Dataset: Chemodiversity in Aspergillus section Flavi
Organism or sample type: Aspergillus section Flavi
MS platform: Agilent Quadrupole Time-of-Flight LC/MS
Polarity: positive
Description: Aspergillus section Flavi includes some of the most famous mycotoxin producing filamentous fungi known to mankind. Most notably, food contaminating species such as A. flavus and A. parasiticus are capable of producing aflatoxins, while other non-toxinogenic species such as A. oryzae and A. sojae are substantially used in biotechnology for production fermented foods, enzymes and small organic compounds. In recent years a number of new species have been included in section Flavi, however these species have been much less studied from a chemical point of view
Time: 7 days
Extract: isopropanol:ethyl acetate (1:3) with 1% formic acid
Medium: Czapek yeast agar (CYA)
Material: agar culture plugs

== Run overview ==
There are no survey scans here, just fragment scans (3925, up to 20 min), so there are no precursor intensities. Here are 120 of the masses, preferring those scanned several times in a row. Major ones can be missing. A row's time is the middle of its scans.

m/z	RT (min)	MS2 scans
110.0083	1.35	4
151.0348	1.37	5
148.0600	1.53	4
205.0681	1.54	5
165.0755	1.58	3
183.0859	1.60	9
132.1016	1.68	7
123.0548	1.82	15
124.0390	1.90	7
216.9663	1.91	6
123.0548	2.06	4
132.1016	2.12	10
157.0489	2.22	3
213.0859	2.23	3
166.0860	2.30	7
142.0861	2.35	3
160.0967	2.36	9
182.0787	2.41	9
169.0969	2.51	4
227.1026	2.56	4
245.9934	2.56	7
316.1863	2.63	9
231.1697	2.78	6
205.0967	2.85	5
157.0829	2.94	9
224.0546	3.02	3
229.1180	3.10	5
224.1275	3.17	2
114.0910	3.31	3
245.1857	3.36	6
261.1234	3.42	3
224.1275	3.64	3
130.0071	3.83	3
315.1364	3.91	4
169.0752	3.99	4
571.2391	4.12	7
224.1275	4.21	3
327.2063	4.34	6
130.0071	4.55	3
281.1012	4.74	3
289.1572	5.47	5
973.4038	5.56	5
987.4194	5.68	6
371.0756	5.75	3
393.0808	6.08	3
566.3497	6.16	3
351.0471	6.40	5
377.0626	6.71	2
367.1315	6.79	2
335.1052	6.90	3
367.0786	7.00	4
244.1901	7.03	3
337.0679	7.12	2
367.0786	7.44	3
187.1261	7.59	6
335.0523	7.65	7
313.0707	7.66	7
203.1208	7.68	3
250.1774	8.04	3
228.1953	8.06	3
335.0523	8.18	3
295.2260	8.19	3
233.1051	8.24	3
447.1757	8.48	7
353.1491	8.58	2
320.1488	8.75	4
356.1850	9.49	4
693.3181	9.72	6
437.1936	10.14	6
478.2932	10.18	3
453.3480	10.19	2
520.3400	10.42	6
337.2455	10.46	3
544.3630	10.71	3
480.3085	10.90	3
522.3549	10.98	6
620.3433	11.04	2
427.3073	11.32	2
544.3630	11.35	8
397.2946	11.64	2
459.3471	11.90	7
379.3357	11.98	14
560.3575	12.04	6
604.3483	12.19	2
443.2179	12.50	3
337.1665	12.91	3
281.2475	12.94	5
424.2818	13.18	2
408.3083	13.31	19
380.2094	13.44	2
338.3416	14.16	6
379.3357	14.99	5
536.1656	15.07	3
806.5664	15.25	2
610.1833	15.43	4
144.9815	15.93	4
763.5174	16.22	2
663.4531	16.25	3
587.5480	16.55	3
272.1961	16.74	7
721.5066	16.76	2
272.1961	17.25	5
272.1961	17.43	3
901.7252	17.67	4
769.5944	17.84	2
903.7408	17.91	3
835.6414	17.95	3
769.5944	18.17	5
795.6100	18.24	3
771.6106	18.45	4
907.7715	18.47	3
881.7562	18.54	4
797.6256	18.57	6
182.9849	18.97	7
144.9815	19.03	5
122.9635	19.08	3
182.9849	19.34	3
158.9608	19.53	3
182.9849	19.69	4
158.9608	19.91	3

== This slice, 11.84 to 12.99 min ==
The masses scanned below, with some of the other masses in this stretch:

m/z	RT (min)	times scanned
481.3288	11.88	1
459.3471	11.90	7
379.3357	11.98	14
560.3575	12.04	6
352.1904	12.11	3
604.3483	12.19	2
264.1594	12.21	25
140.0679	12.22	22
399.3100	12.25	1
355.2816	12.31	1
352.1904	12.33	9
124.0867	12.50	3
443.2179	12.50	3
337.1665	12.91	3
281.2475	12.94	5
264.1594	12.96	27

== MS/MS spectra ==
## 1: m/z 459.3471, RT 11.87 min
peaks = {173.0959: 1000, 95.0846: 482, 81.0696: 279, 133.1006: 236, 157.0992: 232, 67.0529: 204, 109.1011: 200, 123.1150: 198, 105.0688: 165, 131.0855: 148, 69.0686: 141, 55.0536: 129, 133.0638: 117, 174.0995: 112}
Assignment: Ion C29H47O4+, likely [M+H]+ of C29H46O4; structure open.
Assigned peaks:
- 55.0536: C4H7+
- 81.0696: C6H9+
- 95.0846: C7H11+
- 105.0688: C8H9+
- 109.1011: C8H13+
- 131.0855: C10H11+
- 133.0638: C9H9O+
- 133.1006: C10H13+
- 173.0959: C12H13O+

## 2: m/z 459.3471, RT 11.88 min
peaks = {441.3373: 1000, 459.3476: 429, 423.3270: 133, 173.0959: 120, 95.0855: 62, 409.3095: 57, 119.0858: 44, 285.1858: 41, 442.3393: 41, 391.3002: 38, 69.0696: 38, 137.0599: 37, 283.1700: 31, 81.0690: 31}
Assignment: The ion is C29H47O4+.

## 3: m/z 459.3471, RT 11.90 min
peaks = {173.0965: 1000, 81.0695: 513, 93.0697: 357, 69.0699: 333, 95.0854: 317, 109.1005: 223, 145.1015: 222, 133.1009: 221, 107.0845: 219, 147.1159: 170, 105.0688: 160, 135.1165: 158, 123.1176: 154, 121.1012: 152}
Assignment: Ion C29H47O4+, likely [M+H]+ of C29H46O4; structure open.
Assigned peaks:
- 69.0699: C5H9+
- 81.0695: C6H9+
- 93.0697: C7H9+
- 95.0854: C7H11+
- 105.0688: C8H9+
- 107.0845: C8H11+
- 109.1005: C8H13+
- 121.1012: C9H13+
- 133.1009: C10H13+
- 135.1165: C10H15+
- 145.1015: C11H13+
- 147.1159: C11H15+
- 173.0965: C12H13O+

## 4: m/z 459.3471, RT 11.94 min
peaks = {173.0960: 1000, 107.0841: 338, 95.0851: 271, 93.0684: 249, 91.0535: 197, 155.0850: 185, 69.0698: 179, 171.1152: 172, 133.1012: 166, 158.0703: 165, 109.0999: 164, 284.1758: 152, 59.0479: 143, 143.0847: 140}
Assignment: Best ion formula, uncertain: C29H47O4+.
Assigned peaks:
- 69.0698: C5H9+
- 91.0535: C7H7+
- 95.0851: C7H11+
- 109.0999: C8H13+
- 133.1012: C10H13+
- 143.0847: C11H11+
- 155.0850: C12H11+
- 173.0960: C12H13O+
- 284.1758: C19H24O2+•

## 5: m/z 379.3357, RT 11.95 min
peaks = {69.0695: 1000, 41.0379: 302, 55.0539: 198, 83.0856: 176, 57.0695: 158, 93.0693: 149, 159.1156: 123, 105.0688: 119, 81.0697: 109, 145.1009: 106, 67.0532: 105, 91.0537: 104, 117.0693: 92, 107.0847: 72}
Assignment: The ion is C28H43+. Class: Steroids and steroid derivatives. A better scan would help confirm this.
Structure candidates, most likely first:
- Ergosterol, CC(C)C(C)C=CC(C)C1CCC2C3=CC=C4CC(O)CCC4(C)C3CCC21C as [M+H-H2O]+ (0.23)
- CC(C)C(C)C=CC(C)C1CCC2C3C(O)C=C4CC(O)CCC4(C)C3CCC12C as [M+H-2H2O]+ (0.07)
- CC1=C(C=CC2=CCCC3(C)C2CCC3C(C)C=CC(C)C(C)C)CC(O)CC1 as [M+H-H2O]+ (0.04)
- ergosta-7,22-diene-3beta,6beta-diol, CC(C)C(C)C=CC(C)C1CCC2C3=CC(O)C4CC(O)CCC4(C)C3CCC21C as [M+H-2H2O]+ (0.03)
- something else (0.63)
Assigned peaks:
- 41.0379: C3H5+
- 55.0539: C4H7+
- 57.0695: C4H9+
- 67.0532: C5H7+
- 69.0695: C5H9+
- 81.0697: C6H9+
- 83.0856: C6H11+
- 91.0537: C7H7+
- 93.0693: C7H9+
- 105.0688: C8H9+
- 107.0847: C8H11+
- 117.0693: C9H9+
- 145.1009: C11H13+
- 159.1156: C12H15+

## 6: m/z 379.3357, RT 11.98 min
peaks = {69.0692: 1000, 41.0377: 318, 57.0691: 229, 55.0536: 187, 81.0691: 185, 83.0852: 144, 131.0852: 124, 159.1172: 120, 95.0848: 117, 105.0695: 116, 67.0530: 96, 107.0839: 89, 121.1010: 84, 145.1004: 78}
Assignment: The ion is C28H43+. Class: Steroids and steroid derivatives. A better scan would help confirm this.
Structure candidates, most likely first:
- Ergosterol, CC(C)C(C)C=CC(C)C1CCC2C3=CC=C4CC(O)CCC4(C)C3CCC21C as [M+H-H2O]+ (0.23)
- CC(C)C(C)C=CC(C)C1CCC2C3C(O)C=C4CC(O)CCC4(C)C3CCC12C as [M+H-2H2O]+ (0.07)
- CC1=C(C=CC2=CCCC3(C)C2CCC3C(C)C=CC(C)C(C)C)CC(O)CC1 as [M+H-H2O]+ (0.04)
- ergosta-7,22-diene-3beta,6beta-diol, CC(C)C(C)C=CC(C)C1CCC2C3=CC(O)C4CC(O)CCC4(C)C3CCC21C as [M+H-2H2O]+ (0.03)
- something else (0.63)
Assigned peaks:
- 41.0377: C3H5+
- 55.0536: C4H7+
- 57.0691: C4H9+
- 69.0692: C5H9+
- 81.0691: C6H9+
- 83.0852: C6H11+
- 95.0848: C7H11+
- 105.0695: C8H9+
- 121.1010: C9H13+
- 131.0852: C10H11+
- 145.1004: C11H13+
- 159.1172: C12H15+

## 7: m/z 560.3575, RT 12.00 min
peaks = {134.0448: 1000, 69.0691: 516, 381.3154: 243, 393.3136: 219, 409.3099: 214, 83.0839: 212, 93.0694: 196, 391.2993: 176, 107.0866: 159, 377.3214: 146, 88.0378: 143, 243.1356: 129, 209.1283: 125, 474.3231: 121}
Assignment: Best ion formula, uncertain: C32H50NO7+.
Assigned peaks:
- 69.0691: C5H9+
- 93.0694: C7H9+
- 134.0448: C4H8NO4+
- 381.3154: C27H41O+ (C5H9NO6 lost)
- 391.2993: C28H39O+ (C4H11NO6 lost)
- 393.3136: C28H41O+ (C4H9NO6 lost)
- 409.3099: C28H41O2+ (C4H9NO5 lost)

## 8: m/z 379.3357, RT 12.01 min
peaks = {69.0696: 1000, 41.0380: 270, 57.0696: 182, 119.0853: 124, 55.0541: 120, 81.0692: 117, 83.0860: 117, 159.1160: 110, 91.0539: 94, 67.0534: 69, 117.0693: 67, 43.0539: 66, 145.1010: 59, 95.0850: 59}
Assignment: The ion is C28H43+. A better scan would help confirm this.
Structure candidates, most likely first:
- Ergosterol, CC(C)C(C)C=CC(C)C1CCC2C3=CC=C4CC(O)CCC4(C)C3CCC21C as [M+H-H2O]+ (0.23)
- CC(C)C(C)C=CC(C)C1CCC2C3C(O)C=C4CC(O)CCC4(C)C3CCC12C as [M+H-2H2O]+ (0.07)
- CC1=C(C=CC2=CCCC3(C)C2CCC3C(C)C=CC(C)C(C)C)CC(O)CC1 as [M+H-H2O]+ (0.04)
- ergosta-7,22-diene-3beta,6beta-diol, CC(C)C(C)C=CC(C)C1CCC2C3=CC(O)C4CC(O)CCC4(C)C3CCC21C as [M+H-2H2O]+ (0.03)
- something else (0.63)
Assigned peaks:
- 41.0380: C3H5+
- 43.0539: C3H7+
- 55.0541: C4H7+
- 57.0696: C4H9+
- 67.0534: C5H7+
- 69.0696: C5H9+
- 81.0692: C6H9+
- 83.0860: C6H11+
- 91.0539: C7H7+
- 95.0850: C7H11+
- 117.0693: C9H9+
- 119.0853: C9H11+
- 145.1010: C11H13+
- 159.1160: C12H15+

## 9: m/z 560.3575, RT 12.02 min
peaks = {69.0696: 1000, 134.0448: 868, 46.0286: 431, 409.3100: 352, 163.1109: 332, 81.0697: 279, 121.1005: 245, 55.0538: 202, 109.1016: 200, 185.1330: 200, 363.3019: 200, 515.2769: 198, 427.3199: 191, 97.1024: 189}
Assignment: Best ion formula, uncertain: C32H50NO7+.
Assigned peaks:
- 46.0286: CH4NO+
- 55.0538: C4H7+
- 69.0696: C5H9+
- 81.0697: C6H9+
- 109.1016: C8H13+
- 121.1005: C9H13+
- 134.0448: C4H8NO4+
- 163.1109: C11H15O+
- 185.1330: C14H17+
- 409.3100: C28H41O2+ (C4H9NO5 lost)
- 427.3199: C28H43O3+ (C4H7NO4 lost)

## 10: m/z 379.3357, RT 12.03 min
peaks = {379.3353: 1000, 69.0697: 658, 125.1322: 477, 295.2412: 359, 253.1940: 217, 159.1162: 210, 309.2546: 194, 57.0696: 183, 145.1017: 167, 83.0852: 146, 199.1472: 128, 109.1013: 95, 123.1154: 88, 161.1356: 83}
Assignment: Tentatively Ergosterol, CC(C)C(C)C=CC(C)C1CCC2C3=CC=C4CC(O)CCC4(C)C3CCC21C (C28H44O, [M+H-H2O]+). Class: Steroids and steroid derivatives.
Structure candidates for C28H44O [M+H-H2O]+, most likely first:
- Ergosterol, CC(C)C(C)C=CC(C)C1CCC2C3=CC=C4CC(O)CCC4(C)C3CCC21C (0.56)
- something else (0.44)
Assigned peaks:
- 57.0696: C4H9+
- 69.0697: C5H9+
- 83.0852: C6H11+
- 109.1013: C8H13+
- 125.1322: C9H17+
- 145.1017: C11H13+
- 159.1162: C12H15+
- 199.1472: C15H19+ (C13H24 lost)
- 253.1940: C19H25+ (C9H18 lost)
- 295.2412: C22H31+ (C6H12 lost)
- 379.3353: C28H43+ (precursor)

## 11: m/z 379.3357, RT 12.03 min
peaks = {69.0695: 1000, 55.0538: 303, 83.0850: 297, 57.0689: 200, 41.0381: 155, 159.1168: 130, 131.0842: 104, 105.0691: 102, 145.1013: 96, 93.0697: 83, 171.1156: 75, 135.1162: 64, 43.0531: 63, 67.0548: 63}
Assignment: The ion is C28H43+. Class: Steroids and steroid derivatives. A better scan would help confirm this.
Structure candidates, most likely first:
- Ergosterol, CC(C)C(C)C=CC(C)C1CCC2C3=CC=C4CC(O)CCC4(C)C3CCC21C as [M+H-H2O]+ (0.23)
- CC(C)C(C)C=CC(C)C1CCC2C3C(O)C=C4CC(O)CCC4(C)C3CCC12C as [M+H-2H2O]+ (0.07)
- CC1=C(C=CC2=CCCC3(C)C2CCC3C(C)C=CC(C)C(C)C)CC(O)CC1 as [M+H-H2O]+ (0.04)
- ergosta-7,22-diene-3beta,6beta-diol, CC(C)C(C)C=CC(C)C1CCC2C3=CC(O)C4CC(O)CCC4(C)C3CCC21C as [M+H-2H2O]+ (0.03)
- something else (0.63)
Assigned peaks:
- 41.0381: C3H5+
- 55.0538: C4H7+
- 57.0689: C4H9+
- 67.0548: C5H7+
- 69.0695: C5H9+
- 83.0850: C6H11+
- 93.0697: C7H9+
- 105.0691: C8H9+
- 135.1162: C10H15+
- 145.1013: C11H13+
- 159.1168: C12H15+
- 171.1156: C13H15+

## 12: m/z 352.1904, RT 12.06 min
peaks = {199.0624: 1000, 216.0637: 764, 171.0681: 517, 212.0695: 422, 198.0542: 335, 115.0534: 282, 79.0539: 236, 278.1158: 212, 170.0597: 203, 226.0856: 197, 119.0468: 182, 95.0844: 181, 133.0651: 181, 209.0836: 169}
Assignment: Best ion formula, uncertain: C22H26NO3+.
Assigned peaks:
- 79.0539: C6H7+
- 95.0844: C7H11+
- 115.0534: C9H7+
- 133.0651: C9H9O+
- 170.0597: C11H8NO+ (C11H18O2 lost)
- 171.0681: C11H9NO+•
- 198.0542: C12H8NO2+ (C10H18O lost)
- 199.0624: C12H9NO2+•
- 209.0836: C14H11NO+•
- 212.0695: C13H10NO2+ (C9H16O lost)
- 226.0856: C14H12NO2+ (C8H14O lost)

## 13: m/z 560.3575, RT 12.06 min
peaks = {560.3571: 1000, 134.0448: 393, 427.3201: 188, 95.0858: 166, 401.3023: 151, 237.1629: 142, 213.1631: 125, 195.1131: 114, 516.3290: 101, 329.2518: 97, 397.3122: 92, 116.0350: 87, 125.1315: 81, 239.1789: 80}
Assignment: Best ion formula, uncertain: C32H50NO7+.
Assigned peaks:
- 95.0858: C7H11+
- 125.1315: C9H17+
- 134.0448: C4H8NO4+
- 213.1631: C16H21+
- 237.1629: C18H21+
- 239.1789: C18H23+
- 427.3201: C28H43O3+ (C4H7NO4 lost)
- 516.3290: C30H46NO6+ (C2H4O lost)
- 560.3571: C32H50NO7+ (precursor)

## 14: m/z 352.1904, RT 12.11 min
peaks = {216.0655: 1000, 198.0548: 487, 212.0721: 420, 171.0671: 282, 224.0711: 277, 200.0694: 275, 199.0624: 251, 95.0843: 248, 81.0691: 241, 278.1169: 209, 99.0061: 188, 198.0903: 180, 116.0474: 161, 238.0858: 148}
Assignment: Best ion formula, uncertain: C22H26NO3+.
Assigned peaks:
- 81.0691: C6H9+
- 95.0843: C7H11+
- 171.0671: C11H9NO+•
- 198.0548: C12H8NO2+ (C10H18O lost)
- 198.0903: C13H12NO+ (C9H14O2 lost)
- 199.0624: C12H9NO2+•
- 200.0694: C12H10NO2+ (C10H16O lost)
- 216.0655: C12H10NO3+ (C10H16 lost)
- 238.0858: C15H12NO2+ (C7H14O lost)
- 278.1169: C18H16NO2+ (C4H10O lost)

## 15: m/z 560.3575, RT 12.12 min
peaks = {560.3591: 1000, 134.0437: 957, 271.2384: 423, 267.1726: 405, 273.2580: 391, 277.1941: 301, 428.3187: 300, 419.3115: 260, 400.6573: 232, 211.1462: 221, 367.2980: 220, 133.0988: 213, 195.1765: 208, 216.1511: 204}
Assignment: Best ion formula, uncertain: C32H50NO7+. A better scan would help confirm this.

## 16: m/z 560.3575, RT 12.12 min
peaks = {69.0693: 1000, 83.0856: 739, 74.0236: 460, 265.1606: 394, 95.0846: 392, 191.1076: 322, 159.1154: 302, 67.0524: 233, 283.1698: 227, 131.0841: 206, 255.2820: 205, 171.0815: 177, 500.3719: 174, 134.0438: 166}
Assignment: Best ion formula, uncertain: C32H50NO7+.
Assigned peaks:
- 69.0693: C5H9+
- 74.0236: C2H4NO2+
- 83.0856: C6H11+
- 95.0846: C7H11+
- 134.0438: C4H8NO4+

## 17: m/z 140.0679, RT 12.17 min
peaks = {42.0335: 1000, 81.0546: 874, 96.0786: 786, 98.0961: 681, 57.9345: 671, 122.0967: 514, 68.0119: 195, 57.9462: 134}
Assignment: Ion C5H11NNaO2+, likely [M+Na]+ of C5H11NO2; structure open. A better scan would help confirm this.
Structure candidates for C5H11NO2 [M+Na]+, most likely first:
- CNC(C)(C)C(=O)O (0.30)
- something else (0.70)
Assigned peaks:
- 42.0335: C2H4N+ (C3H7NaO2 lost)
- 96.0786: C4H11NNa+ (CO2 lost)

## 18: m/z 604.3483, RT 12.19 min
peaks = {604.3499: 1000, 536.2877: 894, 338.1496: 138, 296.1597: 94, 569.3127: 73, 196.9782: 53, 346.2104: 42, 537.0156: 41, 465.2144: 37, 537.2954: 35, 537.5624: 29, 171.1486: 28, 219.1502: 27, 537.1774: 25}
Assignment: Best ion formula, uncertain: C34H46N5O5+.

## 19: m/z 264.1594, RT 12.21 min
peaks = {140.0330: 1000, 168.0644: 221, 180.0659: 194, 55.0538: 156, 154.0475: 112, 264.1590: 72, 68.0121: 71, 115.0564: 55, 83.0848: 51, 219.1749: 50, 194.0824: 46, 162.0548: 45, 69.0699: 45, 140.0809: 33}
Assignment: Best ion formula, uncertain: C15H22NO3+. A better scan would help confirm this.
Structure candidates for C15H21NO3 [M+H]+, most likely first:
- Pyridoxatin, C=CC1CC(C)CC(C)C1c1c(O)ccn(O)c1=O (0.17)
- something else (0.83)
Assigned peaks:
- 55.0538: C4H7+
- 68.0121: C3H2NO+ (C12H20O2 lost)
- 69.0699: C5H9+ (C10H13NO3 lost)
- 83.0848: C6H11+ (C9H11NO3 lost)
- 140.0330: C6H6NO3+ (C9H16 lost)
- 162.0548: C9H8NO2+ (C6H14O lost)
- 168.0644: C8H10NO3+ (C7H12 lost)
- 180.0659: C9H10NO3+ (C6H12 lost)
- 264.1590: C15H22NO3+ (precursor)

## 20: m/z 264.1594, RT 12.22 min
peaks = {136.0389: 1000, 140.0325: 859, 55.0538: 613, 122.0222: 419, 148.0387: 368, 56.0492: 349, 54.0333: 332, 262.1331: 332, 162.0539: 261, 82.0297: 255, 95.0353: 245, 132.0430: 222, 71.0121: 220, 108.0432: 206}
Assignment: Best ion formula, uncertain: C15H22NO3+.
Structure candidates for C15H21NO3 [M+H]+, most likely first:
- Pyridoxatin, C=CC1CC(C)CC(C)C1c1c(O)ccn(O)c1=O (0.20)
- something else (0.80)
Assigned peaks:
- 54.0333: C3H4N+
- 55.0538: C4H7+
- 56.0492: C3H6N+
- 71.0121: C3H3O2+ (C12H19NO lost)
- 108.0432: C6H6NO+ (C9H16O2 lost)
- 136.0389: C7H6NO2+ (C8H16O lost)
- 148.0387: C8H6NO2+ (C7H16O lost)
- 162.0539: C9H8NO2+ (C6H14O lost)

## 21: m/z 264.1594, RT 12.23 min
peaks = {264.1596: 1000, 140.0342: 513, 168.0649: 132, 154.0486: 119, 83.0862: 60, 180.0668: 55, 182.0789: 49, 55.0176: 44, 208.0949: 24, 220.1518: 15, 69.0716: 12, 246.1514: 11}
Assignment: Best ion formula, uncertain: C15H22NO3+. A better scan would help confirm this.
Structure candidates for C15H21NO3 [M+H]+, most likely first:
- Pyridoxatin, C=CC1CC(C)CC(C)C1c1c(O)ccn(O)c1=O (0.17)
- something else (0.83)
Assigned peaks:
- 55.0176: C3H3O+
- 83.0862: C6H11+ (C9H11NO3 lost)
- 140.0342: C6H6NO3+ (C9H16 lost)
- 154.0486: C7H8NO3+ (C8H14 lost)
- 168.0649: C8H10NO3+ (C7H12 lost)
- 264.1596: C15H22NO3+ (precursor)

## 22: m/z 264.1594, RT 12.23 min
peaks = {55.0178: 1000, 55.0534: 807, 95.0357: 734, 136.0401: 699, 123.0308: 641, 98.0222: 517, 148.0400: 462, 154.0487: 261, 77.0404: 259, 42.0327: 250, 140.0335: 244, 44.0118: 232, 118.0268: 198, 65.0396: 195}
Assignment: Best ion formula, uncertain: C15H22NO3+. A better scan would help confirm this.
Structure candidates for C15H21NO3 [M+H]+, most likely first:
- Pyridoxatin, C=CC1CC(C)CC(C)C1c1c(O)ccn(O)c1=O (0.17)
- something else (0.83)
Assigned peaks:
- 55.0178: C3H3O+
- 55.0534: C4H7+
- 95.0357: C5H5NO+•
- 123.0308: C6H5NO2+•
- 140.0335: C6H6NO3+ (C9H16 lost)
- 154.0487: C7H8NO3+ (C8H14 lost)

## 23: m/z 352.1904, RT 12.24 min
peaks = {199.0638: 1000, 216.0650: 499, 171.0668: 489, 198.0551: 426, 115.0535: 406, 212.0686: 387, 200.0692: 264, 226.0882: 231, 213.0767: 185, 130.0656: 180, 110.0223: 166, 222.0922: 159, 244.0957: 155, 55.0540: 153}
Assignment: Best ion formula, uncertain: C22H26NO3+.

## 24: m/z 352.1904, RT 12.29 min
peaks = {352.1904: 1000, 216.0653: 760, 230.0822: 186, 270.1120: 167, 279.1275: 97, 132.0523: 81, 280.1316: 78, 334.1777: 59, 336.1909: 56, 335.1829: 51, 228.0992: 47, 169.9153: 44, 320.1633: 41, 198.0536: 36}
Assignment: The ion is C22H26NO3+. A better scan would help confirm this.
Assigned peaks:
- 198.0536: C12H8NO2+ (C10H18O lost)
- 216.0653: C12H10NO3+ (C10H16 lost)
- 270.1120: C16H16NO3+ (C6H10 lost)
- 280.1316: C18H18NO2+ (C4H8O lost)
- 320.1633: C21H22NO2+ (CH4O lost)
- 352.1904: C22H26NO3+ (precursor)

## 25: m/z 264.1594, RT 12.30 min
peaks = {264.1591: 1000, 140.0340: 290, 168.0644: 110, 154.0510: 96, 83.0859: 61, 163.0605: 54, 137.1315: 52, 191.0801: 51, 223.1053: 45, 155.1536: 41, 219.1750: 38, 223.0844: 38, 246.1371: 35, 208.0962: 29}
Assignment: The ion is C15H22NO3+. A better scan would help confirm this.
Structure candidates for C15H21NO3 [M+H]+, most likely first:
- Pyridoxatin, C=CC1CC(C)CC(C)C1c1c(O)ccn(O)c1=O (0.31)
- CC1CCC2C(C1)c1c(ccn(O)c1=O)OC2(C)C (0.07)
- C=C(C)C1CCC(C)CC1c1c(O)ccn(O)c1=O (0.06)
- something else (0.56)
Assigned peaks:
- 83.0859: C6H11+ (C9H11NO3 lost)
- 137.1315: C10H17+ (C5H5NO3 lost)
- 140.0340: C6H6NO3+ (C9H16 lost)
- 168.0644: C8H10NO3+ (C7H12 lost)
- 208.0962: C11H14NO3+ (C4H8 lost)
- 264.1591: C15H22NO3+ (precursor)

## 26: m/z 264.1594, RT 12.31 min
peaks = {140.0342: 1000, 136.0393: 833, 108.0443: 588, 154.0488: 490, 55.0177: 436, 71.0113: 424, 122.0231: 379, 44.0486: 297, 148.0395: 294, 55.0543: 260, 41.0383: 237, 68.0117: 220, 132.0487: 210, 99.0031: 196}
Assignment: Ion C15H22NO3+, likely [M+H]+ of C15H21NO3; structure open.
Structure candidates for C15H21NO3 [M+H]+, most likely first:
- Pyridoxatin, C=CC1CC(C)CC(C)C1c1c(O)ccn(O)c1=O (0.18)
- CC1CCC2C(C1)c1c(ccn(O)c1=O)OC2(C)C (0.08)
- C=C(C)C1CCC(C)CC1c1c(O)ccn(O)c1=O (0.06)
- something else (0.68)
Assigned peaks:
- 41.0383: C3H5+
- 44.0486: C2H6N+
- 55.0177: C3H3O+
- 55.0543: C4H7+
- 108.0443: C6H6NO+ (C9H16O2 lost)
- 122.0231: C6H4NO2+ (C9H18O lost)
- 136.0393: C7H6NO2+ (C8H16O lost)
- 140.0342: C6H6NO3+ (C9H16 lost)
- 148.0395: C8H6NO2+ (C7H16O lost)
- 154.0488: C7H8NO3+ (C8H14 lost)

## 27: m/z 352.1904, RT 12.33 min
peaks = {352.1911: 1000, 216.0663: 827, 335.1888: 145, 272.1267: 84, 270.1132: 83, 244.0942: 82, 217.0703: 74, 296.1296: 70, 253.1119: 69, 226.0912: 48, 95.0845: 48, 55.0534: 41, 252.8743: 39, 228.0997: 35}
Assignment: The ion is C22H26NO3+. A better scan would help confirm this.

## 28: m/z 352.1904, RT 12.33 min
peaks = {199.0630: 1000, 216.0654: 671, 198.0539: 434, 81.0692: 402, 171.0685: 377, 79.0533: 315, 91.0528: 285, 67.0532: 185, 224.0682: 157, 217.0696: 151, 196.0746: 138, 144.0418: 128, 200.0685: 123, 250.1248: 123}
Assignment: Best ion formula, uncertain: C22H26NO3+.
Assigned peaks:
- 67.0532: C5H7+
- 79.0533: C6H7+
- 81.0692: C6H9+
- 196.0746: C13H10NO+ (C9H16O2 lost)
- 198.0539: C12H8NO2+ (C10H18O lost)
- 199.0630: C12H9NO2+•
- 216.0654: C12H10NO3+ (C10H16 lost)

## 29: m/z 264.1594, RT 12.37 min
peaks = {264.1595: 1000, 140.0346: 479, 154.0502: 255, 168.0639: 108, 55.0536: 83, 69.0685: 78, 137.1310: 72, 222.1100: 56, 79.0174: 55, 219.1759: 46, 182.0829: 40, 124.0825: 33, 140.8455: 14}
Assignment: Ion C15H22NO3+, likely [M+H]+ of C15H21NO3; structure open. A better scan would help confirm this.
Structure candidates for C15H21NO3 [M+H]+, most likely first:
- Pyridoxatin, C=CC1CC(C)CC(C)C1c1c(O)ccn(O)c1=O (0.27)
- C=CC1CC(C)CC(C)C1c1c(O)n(O)ccc1=O (0.03)
- (3-methylcyclohexyl) 2-ethoxypyridine-3-carboxylate, CCOc1ncccc1C(=O)OC1CCCC(C)C1 (0.03)
- ethyl 6-(3-methylcyclohexyl)oxypyridine-3-carboxylate, CCOC(=O)c1ccc(OC2CCCC(C)C2)nc1 (0.03)
- something else (0.64)
Assigned peaks:
- 55.0536: C4H7+
- 79.0174: C5H3O+ (C10H19NO2 lost)
- 140.0346: C6H6NO3+ (C9H16 lost)
- 154.0502: C7H8NO3+ (C8H14 lost)
- 264.1595: C15H22NO3+ (precursor)

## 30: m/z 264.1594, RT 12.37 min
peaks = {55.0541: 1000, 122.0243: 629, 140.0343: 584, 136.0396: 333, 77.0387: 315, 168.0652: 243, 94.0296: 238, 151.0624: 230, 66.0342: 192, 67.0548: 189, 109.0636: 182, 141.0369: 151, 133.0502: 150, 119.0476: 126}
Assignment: Ion C15H22NO3+, likely [M+H]+ of C15H21NO3; structure open.
Structure candidates for C15H21NO3 [M+H]+, most likely first:
- Pyridoxatin, C=CC1CC(C)CC(C)C1c1c(O)ccn(O)c1=O (0.38)
- C=CC1CC(C)CC(C)C1c1c(O)n(O)ccc1=O (0.04)
- (3-methylcyclohexyl) 2-ethoxypyridine-3-carboxylate, CCOc1ncccc1C(=O)OC1CCCC(C)C1 (0.04)
- ethyl 6-(3-methylcyclohexyl)oxypyridine-3-carboxylate, CCOC(=O)c1ccc(OC2CCCC(C)C2)nc1 (0.04)
- something else (0.50)
Assigned peaks:
- 55.0541: C4H7+
- 66.0342: C4H4N+ (C11H18O3 lost)
- 67.0548: C5H7+ (C10H15NO3 lost)
- 77.0387: C6H5+ (C9H17NO3 lost)
- 109.0636: C7H9O+ (C8H13NO2 lost)
- 122.0243: C6H4NO2+ (C9H18O lost)
- 136.0396: C7H6NO2+ (C8H16O lost)
- 140.0343: C6H6NO3+ (C9H16 lost)
- 151.0624: C8H9NO2+•
- 168.0652: C8H10NO3+ (C7H12 lost)

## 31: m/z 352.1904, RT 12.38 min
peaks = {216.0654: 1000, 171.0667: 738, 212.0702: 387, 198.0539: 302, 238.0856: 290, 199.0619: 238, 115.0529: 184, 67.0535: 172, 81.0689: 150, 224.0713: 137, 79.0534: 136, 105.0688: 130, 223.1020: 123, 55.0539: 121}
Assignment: Best ion formula, uncertain: C22H26NO3+.
Assigned peaks:
- 55.0539: C4H7+
- 67.0535: C5H7+
- 79.0534: C6H7+
- 81.0689: C6H9+
- 105.0688: C8H9+
- 171.0667: C11H9NO+•
- 198.0539: C12H8NO2+ (C10H18O lost)
- 199.0619: C12H9NO2+•
- 212.0702: C13H10NO2+ (C9H16O lost)
- 216.0654: C12H10NO3+ (C10H16 lost)
- 238.0856: C15H12NO2+ (C7H14O lost)

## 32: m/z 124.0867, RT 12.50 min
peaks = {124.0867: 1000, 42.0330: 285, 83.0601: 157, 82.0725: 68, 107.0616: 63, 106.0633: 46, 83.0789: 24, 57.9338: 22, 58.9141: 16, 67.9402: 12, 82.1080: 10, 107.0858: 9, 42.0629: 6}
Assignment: The ion is C6H10N3+. A better scan would help confirm this.
Assigned peaks:
- 42.0330: C2H4N+ (C4H6N2 lost)
- 83.0601: C4H7N2+ (C2H3N lost)
- 124.0867: C6H10N3+ (precursor)

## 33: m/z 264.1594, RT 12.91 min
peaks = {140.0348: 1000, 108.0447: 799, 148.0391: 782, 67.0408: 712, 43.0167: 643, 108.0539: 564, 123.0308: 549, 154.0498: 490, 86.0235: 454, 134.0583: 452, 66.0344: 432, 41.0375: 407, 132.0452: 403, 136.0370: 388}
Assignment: Best ion formula, uncertain: C15H22NO3+.
Structure candidates for C15H21NO3 [M+H]+, most likely first:
- Pyridoxatin, C=CC1CC(C)CC(C)C1c1c(O)ccn(O)c1=O (0.15)
- something else (0.85)
Assigned peaks:
- 41.0375: C3H5+
- 66.0344: C4H4N+ (C11H18O3 lost)
- 86.0235: C3H4NO2+ (C12H18O lost)
- 108.0447: C6H6NO+ (C9H16O2 lost)
- 123.0308: C6H5NO2+•
- 140.0348: C6H6NO3+ (C9H16 lost)
- 148.0391: C8H6NO2+ (C7H16O lost)
- 154.0498: C7H8NO3+ (C8H14 lost)

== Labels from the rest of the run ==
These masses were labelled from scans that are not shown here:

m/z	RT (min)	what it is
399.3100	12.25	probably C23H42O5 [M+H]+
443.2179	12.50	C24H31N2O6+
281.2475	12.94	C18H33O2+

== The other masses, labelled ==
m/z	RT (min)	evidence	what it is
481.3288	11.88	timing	probably [M+Na]+ of the molecule that gives 459.3471 (C29H46O4)
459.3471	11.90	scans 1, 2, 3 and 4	probably C29H46O4 [M+H]+
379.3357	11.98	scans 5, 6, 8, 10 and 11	tentatively Ergosterol, C28H44O [M+H-H2O]+
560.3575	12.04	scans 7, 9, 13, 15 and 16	tentatively C32H50NO7+
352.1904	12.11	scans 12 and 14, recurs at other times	tentatively C22H26NO3+ (perhaps background, or a peak's tail)
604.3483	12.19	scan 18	tentatively C34H46N5O5+
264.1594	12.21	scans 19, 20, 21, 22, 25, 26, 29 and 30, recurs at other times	probably C15H21NO3 [M+H]+ (perhaps background, or a peak's tail)
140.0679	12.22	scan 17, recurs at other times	probably C5H11NO2 [M+Na]+ (perhaps background, or a peak's tail)
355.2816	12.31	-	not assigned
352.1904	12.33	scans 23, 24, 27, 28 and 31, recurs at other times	tentatively C22H26NO3+ (perhaps background, or a peak's tail)
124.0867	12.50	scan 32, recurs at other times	probably C6H10N3+ (perhaps background, or a peak's tail)
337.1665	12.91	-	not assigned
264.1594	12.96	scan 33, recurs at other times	tentatively C15H22NO3+ (perhaps background, or a peak's tail)

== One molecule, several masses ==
- At 11.90 min, 2 masses probably come from one molecule, C29H46O4: 459.3471 [M+H]+ and 481.3288 [M+Na]+.